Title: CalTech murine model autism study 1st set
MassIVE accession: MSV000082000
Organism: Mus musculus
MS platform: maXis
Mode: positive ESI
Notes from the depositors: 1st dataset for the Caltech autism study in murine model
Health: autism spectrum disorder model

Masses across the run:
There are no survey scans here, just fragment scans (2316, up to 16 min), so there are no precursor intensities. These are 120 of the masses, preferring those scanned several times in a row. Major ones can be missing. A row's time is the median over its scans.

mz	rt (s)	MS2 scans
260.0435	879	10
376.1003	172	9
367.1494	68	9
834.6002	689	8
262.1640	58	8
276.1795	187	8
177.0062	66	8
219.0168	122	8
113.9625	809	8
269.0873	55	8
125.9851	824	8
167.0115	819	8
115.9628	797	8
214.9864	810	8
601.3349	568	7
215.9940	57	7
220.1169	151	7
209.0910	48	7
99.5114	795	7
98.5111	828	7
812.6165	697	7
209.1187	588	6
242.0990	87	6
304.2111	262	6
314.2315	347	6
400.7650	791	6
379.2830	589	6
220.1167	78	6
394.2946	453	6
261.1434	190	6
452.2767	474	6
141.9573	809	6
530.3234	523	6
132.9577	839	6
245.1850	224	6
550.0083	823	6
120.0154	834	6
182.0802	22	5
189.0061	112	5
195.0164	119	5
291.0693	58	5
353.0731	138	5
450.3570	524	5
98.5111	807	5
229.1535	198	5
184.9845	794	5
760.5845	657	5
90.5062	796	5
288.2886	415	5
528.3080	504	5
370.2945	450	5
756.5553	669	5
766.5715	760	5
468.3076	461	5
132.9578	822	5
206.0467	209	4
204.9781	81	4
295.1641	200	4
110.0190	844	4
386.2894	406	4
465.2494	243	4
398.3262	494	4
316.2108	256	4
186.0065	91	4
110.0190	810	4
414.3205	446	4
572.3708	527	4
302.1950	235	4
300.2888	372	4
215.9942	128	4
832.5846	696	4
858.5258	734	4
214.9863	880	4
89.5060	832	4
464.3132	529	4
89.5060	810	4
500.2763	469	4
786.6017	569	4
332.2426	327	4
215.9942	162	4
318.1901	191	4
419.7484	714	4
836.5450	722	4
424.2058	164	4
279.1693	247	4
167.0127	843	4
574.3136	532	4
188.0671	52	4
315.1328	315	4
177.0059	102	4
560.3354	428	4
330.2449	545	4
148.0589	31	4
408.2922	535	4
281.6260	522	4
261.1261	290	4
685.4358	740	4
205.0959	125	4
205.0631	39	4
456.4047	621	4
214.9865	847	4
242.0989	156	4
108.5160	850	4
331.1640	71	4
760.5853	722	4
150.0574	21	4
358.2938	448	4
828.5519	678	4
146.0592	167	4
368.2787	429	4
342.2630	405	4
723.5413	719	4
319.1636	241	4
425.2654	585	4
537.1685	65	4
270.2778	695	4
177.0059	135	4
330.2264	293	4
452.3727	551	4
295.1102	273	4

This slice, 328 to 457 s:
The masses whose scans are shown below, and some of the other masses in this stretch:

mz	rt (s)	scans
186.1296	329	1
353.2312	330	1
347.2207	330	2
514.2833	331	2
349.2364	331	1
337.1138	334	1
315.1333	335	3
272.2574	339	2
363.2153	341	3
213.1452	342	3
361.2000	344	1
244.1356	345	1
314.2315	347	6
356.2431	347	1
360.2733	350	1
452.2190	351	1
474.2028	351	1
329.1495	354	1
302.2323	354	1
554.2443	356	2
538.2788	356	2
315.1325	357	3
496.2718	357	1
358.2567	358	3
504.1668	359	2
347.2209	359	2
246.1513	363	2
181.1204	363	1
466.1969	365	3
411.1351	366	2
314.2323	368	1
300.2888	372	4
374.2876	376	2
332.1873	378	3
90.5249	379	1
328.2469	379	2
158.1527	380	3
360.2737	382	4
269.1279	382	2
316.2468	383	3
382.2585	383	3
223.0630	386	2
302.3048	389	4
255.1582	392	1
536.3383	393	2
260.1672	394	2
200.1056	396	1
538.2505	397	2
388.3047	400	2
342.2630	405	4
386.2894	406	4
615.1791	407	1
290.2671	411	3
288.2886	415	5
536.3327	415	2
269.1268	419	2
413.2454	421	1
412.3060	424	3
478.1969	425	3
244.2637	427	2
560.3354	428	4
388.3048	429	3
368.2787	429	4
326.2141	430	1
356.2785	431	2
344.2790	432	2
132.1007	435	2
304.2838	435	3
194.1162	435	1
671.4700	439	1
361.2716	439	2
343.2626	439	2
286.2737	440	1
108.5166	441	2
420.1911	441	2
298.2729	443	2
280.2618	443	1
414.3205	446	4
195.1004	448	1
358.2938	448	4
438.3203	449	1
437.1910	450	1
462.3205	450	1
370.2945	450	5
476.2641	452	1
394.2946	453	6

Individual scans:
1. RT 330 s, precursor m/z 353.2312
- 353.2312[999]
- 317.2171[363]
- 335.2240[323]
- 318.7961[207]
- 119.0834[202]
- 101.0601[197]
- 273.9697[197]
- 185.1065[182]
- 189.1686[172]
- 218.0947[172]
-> Ion formula probably C20H33O5+. Much of the strong signal is not assigned to this ion.

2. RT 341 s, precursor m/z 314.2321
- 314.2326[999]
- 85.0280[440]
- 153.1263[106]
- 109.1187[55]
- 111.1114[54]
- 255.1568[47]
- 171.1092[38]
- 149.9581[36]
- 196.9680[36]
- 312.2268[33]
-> Composition C17H32NO4+; not identified further. Likely class: Fatty Acyls.
Peaks:
- 255.1568 = C14H23O4+ loss of C3H9N
- 153.1263 = C10H17O+ loss of C7H15NO3
- 85.0280 = C4H5O2+

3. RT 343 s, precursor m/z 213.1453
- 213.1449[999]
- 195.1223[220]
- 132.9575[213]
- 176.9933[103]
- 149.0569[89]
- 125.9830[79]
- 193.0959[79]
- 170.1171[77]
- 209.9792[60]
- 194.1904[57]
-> Small ions: 170.1171 C9H16NO2+. No confident formula. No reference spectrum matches.

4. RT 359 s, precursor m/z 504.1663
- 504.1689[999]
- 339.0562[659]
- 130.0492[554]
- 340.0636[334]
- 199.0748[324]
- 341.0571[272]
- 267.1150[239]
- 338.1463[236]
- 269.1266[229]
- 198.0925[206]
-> Small ions: 130.0492 C5H8NO3+. No confident formula. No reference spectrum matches.

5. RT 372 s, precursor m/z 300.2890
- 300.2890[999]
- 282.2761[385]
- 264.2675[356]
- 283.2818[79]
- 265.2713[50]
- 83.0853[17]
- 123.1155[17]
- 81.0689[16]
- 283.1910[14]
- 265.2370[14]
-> Ion C18H38NO2+, likely [M+H]+ of C18H37NO2; structure open.
Peaks:
- 300.2890 = C18H38NO2+ precursor
- 282.2761 = C18H36NO+ loss of H2O
- 264.2675 = C18H34N+ loss of 2 H2O
- 123.1155 = C9H15+
- 83.0853 = C6H11+
- 81.0689 = C6H9+

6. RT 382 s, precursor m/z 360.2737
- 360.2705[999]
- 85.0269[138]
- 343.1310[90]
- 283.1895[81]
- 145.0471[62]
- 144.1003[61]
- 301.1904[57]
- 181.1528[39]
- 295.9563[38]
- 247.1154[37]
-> [M+H]+ of CAR 12:0;O, C19H37NO5 (rule-based lipid annotation). Only the carbons, unsaturation and extra oxygens of the chain are known.
Peaks:
- 360.2705 = C19H38NO5+ precursor
- 283.1895 = C16H27O4+
- 144.1003 = C7H14NO2+
- 85.0269 = C4H5O2+

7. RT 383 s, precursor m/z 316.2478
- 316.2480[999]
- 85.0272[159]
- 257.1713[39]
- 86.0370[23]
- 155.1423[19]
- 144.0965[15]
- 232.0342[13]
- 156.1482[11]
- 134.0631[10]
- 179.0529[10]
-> Composition C17H34NO4+; not identified further. Likely class: Fatty Acyls.
Peaks:
- 316.2480 = C17H34NO4+ precursor
- 155.1423 = C10H19O+ loss of C7H15NO3
- 85.0272 = C4H5O2+

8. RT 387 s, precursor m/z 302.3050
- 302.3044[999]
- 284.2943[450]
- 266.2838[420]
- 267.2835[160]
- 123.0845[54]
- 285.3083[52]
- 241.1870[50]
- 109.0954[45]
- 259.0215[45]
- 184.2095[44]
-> Composition C18H40NO2+; not identified further.
Peaks:
- 302.3044 = C18H40NO2+ precursor
- 284.2943 = C18H38NO+ loss of H2O
- 266.2838 = C18H36N+ loss of 2 H2O

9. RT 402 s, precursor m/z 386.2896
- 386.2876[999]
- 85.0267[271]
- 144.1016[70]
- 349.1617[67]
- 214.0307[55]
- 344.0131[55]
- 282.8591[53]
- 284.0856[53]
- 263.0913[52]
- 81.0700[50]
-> acylcarnitine; CAR 14:1;O; C21H39NO5; [M+H]+.
Peaks:
- 386.2876 = C21H40NO5+ precursor
- 144.1016 = C7H14NO2+
- 81.0700 = C6H9+

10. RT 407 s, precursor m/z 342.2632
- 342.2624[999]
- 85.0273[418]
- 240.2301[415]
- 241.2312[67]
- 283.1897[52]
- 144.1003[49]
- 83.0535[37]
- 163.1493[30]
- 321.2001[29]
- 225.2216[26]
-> [M+H]+ of CAR 12:1, C19H35NO4 (rule-based lipid annotation).
Peaks:
- 342.2624 = C19H36NO4+ precursor
- 283.1897 = C16H27O4+ loss of C3H9N
- 240.2301 = C15H30NO+ loss of C4H6O3
- 144.1003 = C7H14NO2+ loss of C12H22O2
- 85.0273 = C4H5O2+

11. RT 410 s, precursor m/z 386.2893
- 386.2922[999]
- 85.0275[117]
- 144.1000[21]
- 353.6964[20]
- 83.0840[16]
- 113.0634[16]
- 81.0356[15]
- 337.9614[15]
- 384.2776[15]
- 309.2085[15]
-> Fragments are those of a acylcarnitine. Mass fits CAR 14:1;O, C21H39NO5, as [M+H]+. Only the carbons, unsaturation and extra oxygens of the chain are known.
Peaks:
- 386.2922 = C21H40NO5+ precursor
- 144.1000 = C7H14NO2+
- 85.0275 = C4H5O2+
- 83.0840 = C6H11+

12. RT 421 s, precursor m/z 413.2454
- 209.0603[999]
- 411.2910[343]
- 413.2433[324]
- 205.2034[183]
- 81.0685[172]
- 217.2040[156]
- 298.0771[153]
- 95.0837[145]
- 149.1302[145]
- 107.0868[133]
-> Small ions: 81.0685 C6H9+. No confident formula. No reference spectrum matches.

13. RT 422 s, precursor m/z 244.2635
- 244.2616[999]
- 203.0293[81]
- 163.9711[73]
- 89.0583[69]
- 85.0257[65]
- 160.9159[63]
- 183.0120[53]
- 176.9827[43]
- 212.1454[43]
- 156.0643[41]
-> Ion formula probably C15H34NO+. A better scan would help confirm this.

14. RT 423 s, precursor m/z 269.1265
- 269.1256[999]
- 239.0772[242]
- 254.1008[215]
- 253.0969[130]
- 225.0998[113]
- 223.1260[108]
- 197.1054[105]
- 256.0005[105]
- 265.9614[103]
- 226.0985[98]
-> Ion formula probably C16H17N2O2+. A better scan would help confirm this.

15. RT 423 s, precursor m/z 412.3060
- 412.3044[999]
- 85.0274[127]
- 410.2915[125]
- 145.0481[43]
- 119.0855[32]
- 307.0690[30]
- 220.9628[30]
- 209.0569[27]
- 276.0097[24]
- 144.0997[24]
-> [M+H]+ of CAR 16:2;O, C23H41NO5 (rule-based lipid annotation).
Peaks:
- 412.3044 = C23H42NO5+ precursor
- 145.0481 = C6H9O4+
- 119.0855 = C9H11+
- 85.0274 = C4H5O2+

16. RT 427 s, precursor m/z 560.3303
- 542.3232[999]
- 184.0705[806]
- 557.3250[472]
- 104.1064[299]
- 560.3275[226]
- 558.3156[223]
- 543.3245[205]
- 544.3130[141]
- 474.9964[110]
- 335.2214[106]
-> Composition C28H51NO8P+; not identified further. A better scan would help confirm this.

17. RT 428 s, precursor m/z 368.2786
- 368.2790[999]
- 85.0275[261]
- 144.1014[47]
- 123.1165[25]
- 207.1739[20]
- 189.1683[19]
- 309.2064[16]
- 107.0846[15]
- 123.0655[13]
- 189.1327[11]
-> Fragments are those of a acylcarnitine. Mass fits CAR 14:2, C21H37NO4, as [M+H]+.
Peaks:
- 368.2790 = C21H38NO4+ precursor
- 207.1739 = C14H23O+ loss of C7H15NO3
- 144.1014 = C7H14NO2+
- 123.1165 = C9H15+
- 107.0846 = C8H11+
- 85.0275 = C4H5O2+

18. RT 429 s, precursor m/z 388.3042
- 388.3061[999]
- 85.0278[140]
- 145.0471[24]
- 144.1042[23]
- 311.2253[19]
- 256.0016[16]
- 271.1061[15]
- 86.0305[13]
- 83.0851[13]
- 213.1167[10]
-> Small ions: 85.0278 C4H5O2+, 83.0851 C6H11+. Candidate ion formulas, none certain: C21H42NO5+, score 0.12. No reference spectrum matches.

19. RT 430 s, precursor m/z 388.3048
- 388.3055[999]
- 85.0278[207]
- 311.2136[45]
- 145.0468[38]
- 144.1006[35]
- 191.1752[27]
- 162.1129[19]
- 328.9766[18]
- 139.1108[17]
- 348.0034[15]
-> Lipid: CAR 14:0;O (C21H41NO5, [M+H]+).
Peaks:
- 388.3055 = C21H42NO5+ precursor
- 144.1006 = C7H14NO2+
- 139.1108 = C9H15O+
- 85.0278 = C4H5O2+

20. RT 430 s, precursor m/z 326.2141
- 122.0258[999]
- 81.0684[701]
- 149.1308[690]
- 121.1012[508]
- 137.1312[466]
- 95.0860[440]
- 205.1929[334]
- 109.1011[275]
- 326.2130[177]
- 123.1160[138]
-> Ion C18H32NO2S+, likely [M+H]+ of C18H31NO2S; structure open. Likely class: Prenol lipids.
Peaks:
- 326.2130 = C18H32NO2S+ precursor
- 205.1929 = C15H25+ loss of C3H7NO2S
- 149.1308 = C11H17+ loss of C7H15NO2S
- 137.1312 = C10H17+ loss of C8H15NO2S
- 123.1160 = C9H15+
- 122.0258 = C3H8NO2S+
- 121.1012 = C9H13+
- 109.1011 = C8H13+
- 81.0684 = C6H9+

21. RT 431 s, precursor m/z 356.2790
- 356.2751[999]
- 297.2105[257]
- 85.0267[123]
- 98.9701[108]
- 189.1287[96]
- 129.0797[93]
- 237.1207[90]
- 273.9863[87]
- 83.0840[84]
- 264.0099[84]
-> Composition C20H38NO4+; not identified further. A better scan would help confirm this.

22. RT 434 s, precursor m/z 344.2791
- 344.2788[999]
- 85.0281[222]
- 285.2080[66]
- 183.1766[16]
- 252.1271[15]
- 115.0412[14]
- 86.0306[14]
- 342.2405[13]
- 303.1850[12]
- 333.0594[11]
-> Composition C19H38NO4+; not identified further. Likely class: Fatty Acyls.
Peaks:
- 344.2788 = C19H38NO4+ precursor
- 85.0281 = C4H5O2+

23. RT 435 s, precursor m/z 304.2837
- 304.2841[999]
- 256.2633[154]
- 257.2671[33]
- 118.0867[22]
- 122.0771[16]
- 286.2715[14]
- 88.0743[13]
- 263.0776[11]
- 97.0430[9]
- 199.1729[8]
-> Composition C17H38NO3+; not identified further. A better scan would help confirm this.
Peaks:
- 304.2841 = C17H38NO3+ precursor
- 286.2715 = C17H36NO2+ loss of H2O
- 256.2633 = C16H34NO+ loss of CH4O2
- 88.0743 = C4H10NO+

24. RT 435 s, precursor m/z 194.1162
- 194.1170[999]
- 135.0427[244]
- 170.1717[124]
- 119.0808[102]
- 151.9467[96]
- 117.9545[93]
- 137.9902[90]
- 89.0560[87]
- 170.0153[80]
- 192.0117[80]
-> Composition C11H16NO2+; not identified further. A better scan would help confirm this.

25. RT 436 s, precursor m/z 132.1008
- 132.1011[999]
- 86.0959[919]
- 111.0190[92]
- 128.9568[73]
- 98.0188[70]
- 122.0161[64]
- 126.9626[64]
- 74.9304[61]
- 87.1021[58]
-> Ion C6H14NO2+, likely [M+H]+ of C6H13NO2; structure open. A better scan would help confirm this.
Chance of each structure for C6H13NO2 [M+H]+:
- Leucine, CC(C)CC(N)C(=O)O: 46%
- Isoleucine, CCC(C)C(N)C(=O)O: 4%
- none of these: 50%
Peaks:
- 132.1011 = C6H14NO2+ precursor
- 86.0959 = C5H12N+ loss of CH2O2

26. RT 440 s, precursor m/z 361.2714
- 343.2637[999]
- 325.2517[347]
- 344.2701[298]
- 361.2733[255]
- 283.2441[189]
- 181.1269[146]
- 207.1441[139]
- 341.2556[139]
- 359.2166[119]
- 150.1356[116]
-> Ion formula probably C23H37O3+.

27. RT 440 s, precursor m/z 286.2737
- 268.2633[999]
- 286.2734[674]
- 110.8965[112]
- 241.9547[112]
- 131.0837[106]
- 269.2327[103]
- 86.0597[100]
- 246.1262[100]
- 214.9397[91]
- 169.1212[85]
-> Ion C17H36NO2+, likely [M+H]+ of C17H35NO2; structure open.
Peaks:
- 286.2734 = C17H36NO2+ precursor
- 268.2633 = C17H34NO+ loss of H2O
- 86.0597 = C4H8NO+

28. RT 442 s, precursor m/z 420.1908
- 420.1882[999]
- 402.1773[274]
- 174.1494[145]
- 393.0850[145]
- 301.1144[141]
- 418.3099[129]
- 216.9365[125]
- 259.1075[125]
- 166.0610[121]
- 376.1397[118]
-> Ion formula probably C24H26N3O4+.

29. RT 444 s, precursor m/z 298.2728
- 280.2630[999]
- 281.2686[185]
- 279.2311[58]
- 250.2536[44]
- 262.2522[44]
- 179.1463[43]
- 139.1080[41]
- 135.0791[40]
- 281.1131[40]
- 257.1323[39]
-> Ion C18H36NO2+, likely [M+H]+ of C18H35NO2; structure open.
Chance of each structure for C18H35NO2 [M+H]+:
- Cassine, CC(=O)CCCCCCCCCCC1CCC(O)C(C)N1: 21%
- 3-dehydrosphingosine, CCCCCCCCCCCCCC=CC(=O)C(N)CO: 4%
- none of these: 75%
Peaks:
- 280.2630 = C18H34NO+ loss of H2O
- 262.2522 = C18H32N+ loss of 2 H2O

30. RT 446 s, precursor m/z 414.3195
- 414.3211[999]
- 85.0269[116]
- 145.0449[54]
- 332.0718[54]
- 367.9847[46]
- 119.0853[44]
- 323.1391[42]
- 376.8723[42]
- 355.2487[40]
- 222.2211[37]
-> Ion formula probably C23H44NO5+. A better scan would help confirm this.

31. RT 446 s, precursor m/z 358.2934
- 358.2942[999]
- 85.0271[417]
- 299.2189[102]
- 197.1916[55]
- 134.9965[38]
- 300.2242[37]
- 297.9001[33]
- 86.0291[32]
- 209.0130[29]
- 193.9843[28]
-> Ion formula probably C20H40NO4+. Likely class: Fatty Acyls.
Peaks:
- 358.2942 = C20H40NO4+ precursor
- 299.2189 = C17H31O4+ loss of C3H9N
- 85.0271 = C4H5O2+

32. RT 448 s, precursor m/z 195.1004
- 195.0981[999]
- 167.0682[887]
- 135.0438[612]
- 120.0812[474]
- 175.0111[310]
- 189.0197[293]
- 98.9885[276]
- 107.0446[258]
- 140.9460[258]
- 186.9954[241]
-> Neutral losses: C2H4 to 167.0682. No confident formula. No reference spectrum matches.

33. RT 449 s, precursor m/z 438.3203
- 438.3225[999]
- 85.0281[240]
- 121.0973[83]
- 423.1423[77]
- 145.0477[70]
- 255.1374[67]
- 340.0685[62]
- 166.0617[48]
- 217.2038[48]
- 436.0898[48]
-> Small ions: 85.0281 C4H5O2+. No confident formula. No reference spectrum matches.

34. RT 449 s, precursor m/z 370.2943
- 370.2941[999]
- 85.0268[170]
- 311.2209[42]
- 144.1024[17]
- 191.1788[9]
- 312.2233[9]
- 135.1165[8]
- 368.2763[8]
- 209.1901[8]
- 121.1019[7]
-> [M+H]+ of CAR 14:1, C21H39NO4 (rule-based lipid annotation).
Peaks:
- 370.2941 = C21H40NO4+ precursor
- 311.2209 = C18H31O4+ loss of C3H9N
- 191.1788 = C14H23+ loss of C7H17NO4
- 135.1165 = C10H15+

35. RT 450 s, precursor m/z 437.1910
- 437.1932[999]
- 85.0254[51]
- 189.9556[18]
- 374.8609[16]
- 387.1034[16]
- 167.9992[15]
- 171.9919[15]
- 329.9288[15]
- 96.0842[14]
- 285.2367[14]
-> Ion formula probably C24H30NaO6+. This ion alone may not settle the call.

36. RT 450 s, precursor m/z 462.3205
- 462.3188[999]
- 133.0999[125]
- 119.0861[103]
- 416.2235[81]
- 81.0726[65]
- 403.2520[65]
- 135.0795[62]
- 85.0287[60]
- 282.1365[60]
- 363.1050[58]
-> Ion formula probably C27H44NO5+.

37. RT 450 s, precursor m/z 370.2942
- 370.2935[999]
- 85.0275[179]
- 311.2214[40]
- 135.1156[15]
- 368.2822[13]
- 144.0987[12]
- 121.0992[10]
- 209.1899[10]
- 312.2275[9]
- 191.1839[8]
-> Ion formula probably C21H40NO4+. A better scan would help confirm this.
Peaks:
- 370.2935 = C21H40NO4+ precursor
- 311.2214 = C18H31O4+ loss of C3H9N
- 209.1899 = C14H25O+ loss of C7H15NO3
- 135.1156 = C10H15+
- 85.0275 = C4H5O2+

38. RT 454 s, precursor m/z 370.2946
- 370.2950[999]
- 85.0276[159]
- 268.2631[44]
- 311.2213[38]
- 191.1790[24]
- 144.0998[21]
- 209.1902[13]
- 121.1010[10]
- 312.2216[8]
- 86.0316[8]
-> Lipid: CAR 14:1 (C21H39NO4, [M+H]+). The chain is known only by its carbons and double bonds.
Peaks:
- 370.2950 = C21H40NO4+ precursor
- 311.2213 = C18H31O4+ loss of C3H9N
- 268.2631 = C17H34NO+ loss of C4H6O3
- 191.1790 = C14H23+ loss of C7H17NO4
- 121.1010 = C9H13+
- 85.0276 = C4H5O2+

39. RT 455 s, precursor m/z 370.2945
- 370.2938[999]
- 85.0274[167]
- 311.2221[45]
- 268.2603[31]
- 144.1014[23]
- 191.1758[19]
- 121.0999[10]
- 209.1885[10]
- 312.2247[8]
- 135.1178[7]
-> [M+H]+ of CAR 14:1, C21H39NO4 (rule-based lipid annotation).
Peaks:
- 370.2938 = C21H40NO4+ precursor
- 268.2603 = C17H34NO+ loss of C4H6O3
- 209.1885 = C14H25O+ loss of C7H15NO3
- 144.1014 = C7H14NO2+
- 121.0999 = C9H13+
- 85.0274 = C4H5O2+

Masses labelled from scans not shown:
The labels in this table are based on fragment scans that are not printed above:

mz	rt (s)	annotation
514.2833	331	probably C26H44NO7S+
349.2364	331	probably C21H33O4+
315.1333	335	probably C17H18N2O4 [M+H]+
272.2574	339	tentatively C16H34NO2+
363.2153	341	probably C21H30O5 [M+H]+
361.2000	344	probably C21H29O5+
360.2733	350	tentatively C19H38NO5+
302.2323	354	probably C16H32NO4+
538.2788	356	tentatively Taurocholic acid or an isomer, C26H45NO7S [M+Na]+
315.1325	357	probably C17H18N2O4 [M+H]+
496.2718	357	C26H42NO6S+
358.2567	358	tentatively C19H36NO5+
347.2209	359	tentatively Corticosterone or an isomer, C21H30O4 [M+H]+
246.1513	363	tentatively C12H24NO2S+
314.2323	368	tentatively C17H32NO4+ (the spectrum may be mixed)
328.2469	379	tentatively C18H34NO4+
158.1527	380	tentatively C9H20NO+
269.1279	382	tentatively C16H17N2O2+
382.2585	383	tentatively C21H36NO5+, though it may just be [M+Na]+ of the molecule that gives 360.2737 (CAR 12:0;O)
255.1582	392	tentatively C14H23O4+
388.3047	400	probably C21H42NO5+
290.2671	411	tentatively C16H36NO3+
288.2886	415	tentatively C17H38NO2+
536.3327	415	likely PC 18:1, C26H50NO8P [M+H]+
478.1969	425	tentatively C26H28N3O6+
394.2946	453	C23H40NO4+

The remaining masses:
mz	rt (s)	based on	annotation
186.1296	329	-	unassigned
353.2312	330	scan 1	tentatively C20H33O5+ (the spectrum may be mixed)
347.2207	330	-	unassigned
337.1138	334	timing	probably [M+Na]+ of the molecule that gives 315.1333 (C17H18N2O4)
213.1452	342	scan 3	unassigned
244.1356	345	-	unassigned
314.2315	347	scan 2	C17H32NO4+
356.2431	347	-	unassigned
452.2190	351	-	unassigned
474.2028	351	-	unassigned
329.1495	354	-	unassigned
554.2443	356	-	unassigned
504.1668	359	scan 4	unassigned
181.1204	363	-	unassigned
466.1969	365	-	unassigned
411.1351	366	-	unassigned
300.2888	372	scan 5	probably C18H37NO2 [M+H]+
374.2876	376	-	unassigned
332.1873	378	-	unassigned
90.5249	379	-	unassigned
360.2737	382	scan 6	CAR 12:0;O, C19H37NO5 [M+H]+
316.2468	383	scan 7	C17H34NO4+
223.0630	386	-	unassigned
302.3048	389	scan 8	C18H40NO2+
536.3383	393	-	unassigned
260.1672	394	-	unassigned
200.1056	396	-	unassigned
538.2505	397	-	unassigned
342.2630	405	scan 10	CAR 12:1, C19H35NO4 [M+H]+
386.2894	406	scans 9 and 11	CAR 14:1;O, C21H39NO5 [M+H]+
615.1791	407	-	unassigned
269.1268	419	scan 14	tentatively C16H17N2O2+
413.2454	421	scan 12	unassigned
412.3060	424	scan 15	CAR 16:2;O, C23H41NO5 [M+H]+
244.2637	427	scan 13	tentatively C15H34NO+
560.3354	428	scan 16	probably C28H51NO8P+
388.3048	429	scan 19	CAR 14:0;O, C21H41NO5 [M+H]+
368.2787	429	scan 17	CAR 14:2, C21H37NO4 [M+H]+
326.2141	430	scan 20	probably C18H31NO2S [M+H]+
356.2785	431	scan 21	probably C20H38NO4+
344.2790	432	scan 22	C19H38NO4+
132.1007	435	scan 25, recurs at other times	probably C6H13NO2 [M+H]+ (perhaps background, or a peak's tail)
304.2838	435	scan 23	probably C17H38NO3+
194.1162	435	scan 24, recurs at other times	probably C11H16NO2+ (perhaps background, or a peak's tail)
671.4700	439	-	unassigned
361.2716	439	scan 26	tentatively C23H37O3+
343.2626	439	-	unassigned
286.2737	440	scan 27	probably C17H35NO2 [M+H]+
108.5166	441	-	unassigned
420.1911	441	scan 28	tentatively C24H26N3O4+
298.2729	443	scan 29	probably C18H35NO2 [M+H]+
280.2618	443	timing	probably [M+H-H2O]+ of the molecule that gives 298.2729 (C18H35NO2)
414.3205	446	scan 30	tentatively C23H44NO5+
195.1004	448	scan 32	unassigned
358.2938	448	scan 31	tentatively C20H40NO4+
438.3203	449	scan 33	unassigned
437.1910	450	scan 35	tentatively C24H30NaO6+
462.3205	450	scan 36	tentatively C27H44NO5+
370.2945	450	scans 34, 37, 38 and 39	CAR 14:1, C21H39NO4 [M+H]+
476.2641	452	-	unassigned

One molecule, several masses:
- At 335 s, 2 masses probably come from one molecule, C17H18N2O4: 315.1333 [M+H]+ and 337.1138 [M+Na]+.
- At 443 s, 2 masses probably come from one molecule, C18H35NO2: 298.2729 [M+H]+ and 280.2618 [M+H-H2O]+.